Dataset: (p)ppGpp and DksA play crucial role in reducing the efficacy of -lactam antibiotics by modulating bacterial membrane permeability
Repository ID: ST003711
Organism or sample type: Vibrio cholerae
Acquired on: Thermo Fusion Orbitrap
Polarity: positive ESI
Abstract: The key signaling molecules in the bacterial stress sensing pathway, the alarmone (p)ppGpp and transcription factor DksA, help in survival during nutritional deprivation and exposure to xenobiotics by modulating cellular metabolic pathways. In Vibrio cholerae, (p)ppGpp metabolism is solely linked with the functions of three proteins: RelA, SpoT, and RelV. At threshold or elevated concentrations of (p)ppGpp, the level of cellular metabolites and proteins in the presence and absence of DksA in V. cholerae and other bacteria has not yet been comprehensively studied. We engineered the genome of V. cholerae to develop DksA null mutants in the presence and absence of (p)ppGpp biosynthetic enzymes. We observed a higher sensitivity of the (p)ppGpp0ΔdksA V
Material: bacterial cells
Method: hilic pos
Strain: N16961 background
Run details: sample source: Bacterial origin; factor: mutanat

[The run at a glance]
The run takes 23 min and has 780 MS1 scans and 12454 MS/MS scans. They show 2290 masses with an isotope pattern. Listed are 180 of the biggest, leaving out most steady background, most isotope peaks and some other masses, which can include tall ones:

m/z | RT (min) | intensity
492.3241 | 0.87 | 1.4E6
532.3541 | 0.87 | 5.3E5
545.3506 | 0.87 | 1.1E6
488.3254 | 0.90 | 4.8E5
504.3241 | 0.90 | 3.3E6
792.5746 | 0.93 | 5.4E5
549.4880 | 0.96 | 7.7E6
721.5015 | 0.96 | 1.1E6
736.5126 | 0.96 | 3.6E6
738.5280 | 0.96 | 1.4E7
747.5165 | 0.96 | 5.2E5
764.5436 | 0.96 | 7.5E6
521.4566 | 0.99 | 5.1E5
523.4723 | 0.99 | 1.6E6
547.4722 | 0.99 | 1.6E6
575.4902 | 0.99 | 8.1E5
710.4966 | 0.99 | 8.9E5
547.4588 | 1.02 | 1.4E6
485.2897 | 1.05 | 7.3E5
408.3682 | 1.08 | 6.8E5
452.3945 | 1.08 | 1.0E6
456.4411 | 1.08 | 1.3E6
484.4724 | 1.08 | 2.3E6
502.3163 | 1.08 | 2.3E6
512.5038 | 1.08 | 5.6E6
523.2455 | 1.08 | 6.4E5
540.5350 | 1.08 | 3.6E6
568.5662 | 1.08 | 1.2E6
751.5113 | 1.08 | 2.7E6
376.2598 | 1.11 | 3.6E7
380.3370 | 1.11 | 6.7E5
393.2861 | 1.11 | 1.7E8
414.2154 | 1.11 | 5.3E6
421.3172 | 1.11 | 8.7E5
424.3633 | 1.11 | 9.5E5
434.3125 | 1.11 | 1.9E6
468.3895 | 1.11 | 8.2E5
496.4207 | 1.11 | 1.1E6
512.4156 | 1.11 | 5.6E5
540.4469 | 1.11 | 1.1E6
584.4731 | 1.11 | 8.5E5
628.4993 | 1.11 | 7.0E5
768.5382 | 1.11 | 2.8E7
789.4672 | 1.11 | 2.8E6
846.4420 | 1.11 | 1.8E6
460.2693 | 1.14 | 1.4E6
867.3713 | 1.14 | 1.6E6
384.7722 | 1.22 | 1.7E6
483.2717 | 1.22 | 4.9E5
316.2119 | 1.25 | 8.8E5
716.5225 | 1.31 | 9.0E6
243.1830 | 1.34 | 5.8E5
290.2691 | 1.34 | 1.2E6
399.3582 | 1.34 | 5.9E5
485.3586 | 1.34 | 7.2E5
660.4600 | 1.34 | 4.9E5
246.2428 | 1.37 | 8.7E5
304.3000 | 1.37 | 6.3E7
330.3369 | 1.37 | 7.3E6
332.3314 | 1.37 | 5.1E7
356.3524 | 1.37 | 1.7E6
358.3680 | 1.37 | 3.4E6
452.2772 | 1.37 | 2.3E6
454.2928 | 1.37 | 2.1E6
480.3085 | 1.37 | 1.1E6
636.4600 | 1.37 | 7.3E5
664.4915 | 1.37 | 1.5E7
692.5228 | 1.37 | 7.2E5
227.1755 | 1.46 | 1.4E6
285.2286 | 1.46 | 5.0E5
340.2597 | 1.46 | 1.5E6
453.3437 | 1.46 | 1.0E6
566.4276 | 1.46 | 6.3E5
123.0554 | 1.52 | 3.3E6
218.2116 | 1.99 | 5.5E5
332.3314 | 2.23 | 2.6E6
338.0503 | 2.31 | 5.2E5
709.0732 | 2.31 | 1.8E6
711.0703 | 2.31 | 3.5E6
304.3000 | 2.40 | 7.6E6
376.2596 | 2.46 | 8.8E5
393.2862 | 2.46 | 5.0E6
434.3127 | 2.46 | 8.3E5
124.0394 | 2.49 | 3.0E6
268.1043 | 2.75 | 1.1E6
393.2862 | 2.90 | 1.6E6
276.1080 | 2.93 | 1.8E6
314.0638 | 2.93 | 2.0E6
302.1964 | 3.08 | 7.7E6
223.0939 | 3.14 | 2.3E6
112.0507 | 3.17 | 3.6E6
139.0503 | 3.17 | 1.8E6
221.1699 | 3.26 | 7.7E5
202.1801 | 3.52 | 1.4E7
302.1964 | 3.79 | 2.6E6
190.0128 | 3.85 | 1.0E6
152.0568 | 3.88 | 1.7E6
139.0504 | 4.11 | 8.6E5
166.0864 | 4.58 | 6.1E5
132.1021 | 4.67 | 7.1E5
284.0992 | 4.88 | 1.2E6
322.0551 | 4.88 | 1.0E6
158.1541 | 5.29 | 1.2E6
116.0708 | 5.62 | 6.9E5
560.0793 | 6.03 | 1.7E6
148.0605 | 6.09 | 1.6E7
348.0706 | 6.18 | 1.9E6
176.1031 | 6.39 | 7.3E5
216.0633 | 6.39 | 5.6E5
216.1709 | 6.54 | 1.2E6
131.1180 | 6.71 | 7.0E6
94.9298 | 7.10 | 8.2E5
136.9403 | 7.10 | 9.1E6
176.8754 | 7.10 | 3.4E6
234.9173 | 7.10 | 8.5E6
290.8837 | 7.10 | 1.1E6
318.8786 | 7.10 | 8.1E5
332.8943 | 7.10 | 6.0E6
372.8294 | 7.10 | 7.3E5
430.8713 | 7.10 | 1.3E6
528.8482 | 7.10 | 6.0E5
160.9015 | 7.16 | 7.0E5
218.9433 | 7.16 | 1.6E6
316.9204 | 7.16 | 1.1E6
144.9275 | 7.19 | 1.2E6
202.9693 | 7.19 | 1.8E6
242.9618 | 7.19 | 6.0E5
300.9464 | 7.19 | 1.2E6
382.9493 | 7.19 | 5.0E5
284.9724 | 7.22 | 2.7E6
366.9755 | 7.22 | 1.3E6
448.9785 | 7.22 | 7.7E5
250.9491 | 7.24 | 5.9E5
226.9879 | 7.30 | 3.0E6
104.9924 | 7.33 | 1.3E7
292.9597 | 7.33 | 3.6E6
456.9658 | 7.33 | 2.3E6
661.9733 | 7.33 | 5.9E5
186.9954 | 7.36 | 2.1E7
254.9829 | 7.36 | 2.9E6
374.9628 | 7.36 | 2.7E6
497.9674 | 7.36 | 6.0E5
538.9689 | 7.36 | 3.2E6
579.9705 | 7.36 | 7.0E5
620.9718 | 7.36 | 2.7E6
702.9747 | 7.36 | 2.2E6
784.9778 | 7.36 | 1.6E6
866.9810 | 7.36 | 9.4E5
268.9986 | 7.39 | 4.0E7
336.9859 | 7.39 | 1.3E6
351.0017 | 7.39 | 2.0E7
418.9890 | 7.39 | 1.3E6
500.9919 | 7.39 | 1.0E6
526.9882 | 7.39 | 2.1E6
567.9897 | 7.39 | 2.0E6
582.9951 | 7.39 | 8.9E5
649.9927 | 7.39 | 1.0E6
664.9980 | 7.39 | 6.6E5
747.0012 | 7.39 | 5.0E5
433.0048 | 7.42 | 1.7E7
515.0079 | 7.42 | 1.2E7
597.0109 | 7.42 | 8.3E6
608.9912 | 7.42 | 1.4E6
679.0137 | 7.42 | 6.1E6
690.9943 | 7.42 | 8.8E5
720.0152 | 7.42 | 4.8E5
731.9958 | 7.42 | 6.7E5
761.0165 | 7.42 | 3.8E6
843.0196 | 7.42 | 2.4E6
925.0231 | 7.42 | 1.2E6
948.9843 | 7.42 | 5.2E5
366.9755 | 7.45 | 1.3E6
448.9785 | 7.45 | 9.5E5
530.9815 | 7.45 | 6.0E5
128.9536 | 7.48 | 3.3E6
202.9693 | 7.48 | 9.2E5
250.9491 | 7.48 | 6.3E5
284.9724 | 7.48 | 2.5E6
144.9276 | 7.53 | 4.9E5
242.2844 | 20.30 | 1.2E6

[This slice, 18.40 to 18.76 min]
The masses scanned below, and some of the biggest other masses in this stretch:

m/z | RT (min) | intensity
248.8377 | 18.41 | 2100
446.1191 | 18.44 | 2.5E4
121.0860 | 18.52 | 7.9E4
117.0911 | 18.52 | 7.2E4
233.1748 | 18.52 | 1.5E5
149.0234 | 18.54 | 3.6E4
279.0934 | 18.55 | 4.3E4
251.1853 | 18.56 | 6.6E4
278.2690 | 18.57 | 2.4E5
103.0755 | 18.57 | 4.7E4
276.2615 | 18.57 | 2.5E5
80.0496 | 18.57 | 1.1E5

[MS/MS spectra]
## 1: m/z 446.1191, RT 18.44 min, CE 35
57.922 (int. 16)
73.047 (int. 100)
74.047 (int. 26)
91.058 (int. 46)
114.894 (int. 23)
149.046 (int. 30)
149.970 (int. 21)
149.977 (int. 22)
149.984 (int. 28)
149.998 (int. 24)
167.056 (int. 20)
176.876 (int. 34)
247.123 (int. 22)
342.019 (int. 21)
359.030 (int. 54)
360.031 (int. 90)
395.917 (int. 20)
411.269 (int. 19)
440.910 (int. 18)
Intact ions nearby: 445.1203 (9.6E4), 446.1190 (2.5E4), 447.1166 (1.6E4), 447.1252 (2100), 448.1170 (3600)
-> Reads as siloxane background ion.

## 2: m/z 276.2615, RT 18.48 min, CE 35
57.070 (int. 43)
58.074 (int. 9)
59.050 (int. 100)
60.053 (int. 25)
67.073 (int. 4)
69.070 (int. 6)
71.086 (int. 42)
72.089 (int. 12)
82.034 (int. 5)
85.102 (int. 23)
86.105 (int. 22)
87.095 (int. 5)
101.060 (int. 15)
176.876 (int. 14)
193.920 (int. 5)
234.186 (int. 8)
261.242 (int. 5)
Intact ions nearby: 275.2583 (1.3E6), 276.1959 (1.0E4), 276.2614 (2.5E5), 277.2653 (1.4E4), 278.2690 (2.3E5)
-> Ion C16H35O3+, likely [M+H]+ of C16H34O3; structure open. What was isolated is the M+1 isotope of that ion.

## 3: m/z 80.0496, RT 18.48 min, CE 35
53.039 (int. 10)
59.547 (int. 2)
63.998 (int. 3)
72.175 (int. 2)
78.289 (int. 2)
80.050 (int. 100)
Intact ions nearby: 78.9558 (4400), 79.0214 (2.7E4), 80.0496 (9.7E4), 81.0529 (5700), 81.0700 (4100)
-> Composition C5H6N+; not identified further.

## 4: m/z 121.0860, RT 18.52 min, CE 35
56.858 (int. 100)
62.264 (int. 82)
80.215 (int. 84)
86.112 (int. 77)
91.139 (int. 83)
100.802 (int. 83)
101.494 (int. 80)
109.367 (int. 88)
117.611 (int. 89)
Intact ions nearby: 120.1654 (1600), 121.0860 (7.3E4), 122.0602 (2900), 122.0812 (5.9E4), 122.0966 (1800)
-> Ion formula probably C5H13O3+. A better scan would help confirm this. Much of the strong signal is not assigned to this ion.

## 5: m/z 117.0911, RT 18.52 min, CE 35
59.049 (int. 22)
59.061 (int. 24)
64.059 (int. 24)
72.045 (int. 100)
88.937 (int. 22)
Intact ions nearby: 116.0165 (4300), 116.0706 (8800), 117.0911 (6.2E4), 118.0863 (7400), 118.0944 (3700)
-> Ion C6H13O2+, likely [M+H]+ of C6H12O2; structure open. Much of the strong signal is not assigned to this ion.

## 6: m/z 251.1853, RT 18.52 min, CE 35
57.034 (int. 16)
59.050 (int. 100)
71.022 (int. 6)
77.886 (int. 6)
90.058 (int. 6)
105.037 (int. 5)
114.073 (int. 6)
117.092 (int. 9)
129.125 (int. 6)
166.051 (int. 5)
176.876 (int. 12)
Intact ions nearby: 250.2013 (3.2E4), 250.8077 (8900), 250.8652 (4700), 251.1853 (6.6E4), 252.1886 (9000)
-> Ion C12H27O5+, likely [M+H]+ of C12H26O5; structure open. Class: Organooxygen compounds. A better scan would help confirm this.
Possible structures for C12H26O5 [M+H]+ (probability):
  Tetrapropylene glycol, CC(O)COC(C)COC(C)COC(C)CO (48%)
  CC(O)COCC(C)OC(C)COCC(C)O (6%)
  1-[2-[2-(2-hydroxypropoxy)propoxy]propoxy]propan-2-ol, CC(O)COCC(C)OCC(C)OCC(C)O (5%)
  3-[3-[3-(3-hydroxypropoxy)propoxy]propoxy]propan-1-ol, OCCCOCCCOCCCOCCCO (3%)
  other (38%)

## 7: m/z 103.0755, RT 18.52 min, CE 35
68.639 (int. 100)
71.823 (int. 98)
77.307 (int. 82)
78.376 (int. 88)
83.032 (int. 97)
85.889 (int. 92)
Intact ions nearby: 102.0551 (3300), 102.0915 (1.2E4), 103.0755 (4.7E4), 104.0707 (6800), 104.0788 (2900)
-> Composition C5H11O2+; not identified further. A better scan would help confirm this. Much of the strong signal is not assigned to this ion.

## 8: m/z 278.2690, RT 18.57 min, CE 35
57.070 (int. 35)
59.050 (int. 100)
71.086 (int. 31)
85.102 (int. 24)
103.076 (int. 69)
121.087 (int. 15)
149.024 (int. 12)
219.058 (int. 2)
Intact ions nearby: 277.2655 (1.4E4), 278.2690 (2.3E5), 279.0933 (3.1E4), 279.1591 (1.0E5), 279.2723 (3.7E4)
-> Fragments: 121.087 C5H13O3+, 103.076 C5H11O2+, 85.102 C6H13+, 71.086 C5H11+, 59.050 C3H7O+, 57.070 C4H9+. Tentatively 1-[2-(2-methoxyethoxy)ethoxy]decane, CCCCCCCCCCOCCOCCOC or a related isomer (C15H32O3, [M+NH4]+). Class: Organooxygen compounds.

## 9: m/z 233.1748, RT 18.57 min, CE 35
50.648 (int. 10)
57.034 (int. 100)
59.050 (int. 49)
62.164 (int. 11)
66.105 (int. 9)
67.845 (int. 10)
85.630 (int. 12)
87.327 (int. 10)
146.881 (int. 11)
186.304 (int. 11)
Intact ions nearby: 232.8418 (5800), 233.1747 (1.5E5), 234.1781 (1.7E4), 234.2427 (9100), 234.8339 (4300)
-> Fragment formulas: 59.050 C3H7O+, 57.034 C3H5O+. Composition C12H25O4+; not identified further.
Possible structures (probability):
  Tetrapropylene glycol, CC(O)COC(C)COC(C)COC(C)CO as [M+H-H2O]+ (8%)
  3-[3-(3-prop-2-enoxypropoxy)propoxy]propan-1-ol, C=CCOCCCOCCCOCCCO as [M+H]+ (4%)
  other (88%)

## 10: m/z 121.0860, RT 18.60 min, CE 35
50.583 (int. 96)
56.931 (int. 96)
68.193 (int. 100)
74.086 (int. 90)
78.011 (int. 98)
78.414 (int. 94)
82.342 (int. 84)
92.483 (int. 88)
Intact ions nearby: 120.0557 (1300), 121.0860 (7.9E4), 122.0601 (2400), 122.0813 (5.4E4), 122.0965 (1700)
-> Ion formula probably C5H13O3+. Much of the strong signal is not assigned to this ion.

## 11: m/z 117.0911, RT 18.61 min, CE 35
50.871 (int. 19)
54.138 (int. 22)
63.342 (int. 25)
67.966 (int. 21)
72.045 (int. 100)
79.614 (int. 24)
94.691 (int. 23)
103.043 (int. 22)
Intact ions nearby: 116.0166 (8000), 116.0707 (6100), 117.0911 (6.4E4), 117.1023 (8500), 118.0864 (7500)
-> Ion C6H13O2+, likely [M+H]+ of C6H12O2; structure open. Much of the strong signal is not assigned to this ion.

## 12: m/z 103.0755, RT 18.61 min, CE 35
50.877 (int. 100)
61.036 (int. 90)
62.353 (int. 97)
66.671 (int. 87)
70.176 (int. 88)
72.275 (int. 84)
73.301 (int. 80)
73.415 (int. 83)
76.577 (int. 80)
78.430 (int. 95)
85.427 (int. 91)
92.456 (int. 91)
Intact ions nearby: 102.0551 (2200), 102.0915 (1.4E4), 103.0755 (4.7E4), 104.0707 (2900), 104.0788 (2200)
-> Ion formula probably C5H11O2+. A better scan would help confirm this. Much of the strong signal is not assigned to this ion.

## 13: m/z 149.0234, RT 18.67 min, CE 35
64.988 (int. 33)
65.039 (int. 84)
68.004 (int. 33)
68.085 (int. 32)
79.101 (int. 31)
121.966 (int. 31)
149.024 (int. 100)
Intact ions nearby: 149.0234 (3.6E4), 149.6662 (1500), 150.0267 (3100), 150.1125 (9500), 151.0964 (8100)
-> Composition C8H5O3+; not identified further. Possibly formed in the source.

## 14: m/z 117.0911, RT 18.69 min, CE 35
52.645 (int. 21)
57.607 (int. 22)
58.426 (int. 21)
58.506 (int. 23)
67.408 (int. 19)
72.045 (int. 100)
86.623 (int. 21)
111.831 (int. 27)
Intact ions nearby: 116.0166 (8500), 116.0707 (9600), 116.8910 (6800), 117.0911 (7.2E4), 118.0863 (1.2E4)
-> Composition C6H13O2+; not identified further. A better scan would help confirm this. Much of the strong signal is not assigned to this ion.

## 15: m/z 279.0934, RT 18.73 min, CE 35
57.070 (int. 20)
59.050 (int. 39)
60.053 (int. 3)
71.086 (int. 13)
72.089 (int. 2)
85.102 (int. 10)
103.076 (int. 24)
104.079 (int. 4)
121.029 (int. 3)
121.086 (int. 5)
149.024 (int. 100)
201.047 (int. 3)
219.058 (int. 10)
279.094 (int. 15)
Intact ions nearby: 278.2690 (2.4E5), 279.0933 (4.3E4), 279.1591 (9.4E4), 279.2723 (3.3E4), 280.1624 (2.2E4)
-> Ion formula probably C18H16OP+. Much of the strong signal is not assigned to this ion. The spectrum may be mixed.

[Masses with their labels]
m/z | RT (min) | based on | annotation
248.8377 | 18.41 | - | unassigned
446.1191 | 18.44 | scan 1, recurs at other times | probably a siloxane background ion (perhaps background, or a peak's tail)
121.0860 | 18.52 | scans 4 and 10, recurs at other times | tentatively C5H13O3+ (the spectrum may be mixed) (perhaps background, or a peak's tail)
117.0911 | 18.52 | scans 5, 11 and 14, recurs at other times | probably C6H12O2 [M+H]+ (the spectrum may be mixed) (perhaps background, or a peak's tail)
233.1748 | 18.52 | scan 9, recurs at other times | C12H25O4+ (perhaps background, or a peak's tail)
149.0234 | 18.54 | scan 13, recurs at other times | probably C8H5O3+ (perhaps background, or a peak's tail)
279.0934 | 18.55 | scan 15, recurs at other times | tentatively C18H16OP+ (the spectrum may be mixed) (perhaps background, or a peak's tail)
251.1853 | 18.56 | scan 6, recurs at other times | probably C12H26O5 [M+H]+ (perhaps background, or a peak's tail)
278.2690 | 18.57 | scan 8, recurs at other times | tentatively 1-[2-(2-methoxyethoxy)ethoxy]decane or an isomer, C15H32O3 [M+NH4]+, usually a lab contaminant (perhaps background, or a peak's tail)
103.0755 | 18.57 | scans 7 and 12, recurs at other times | probably C5H11O2+ (the spectrum may be mixed) (perhaps background, or a peak's tail)
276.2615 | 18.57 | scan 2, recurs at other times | perhaps an isotope peak of C16H35O3+ (perhaps background, or a peak's tail)
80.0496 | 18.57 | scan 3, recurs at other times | C5H6N+ (perhaps background, or a peak's tail)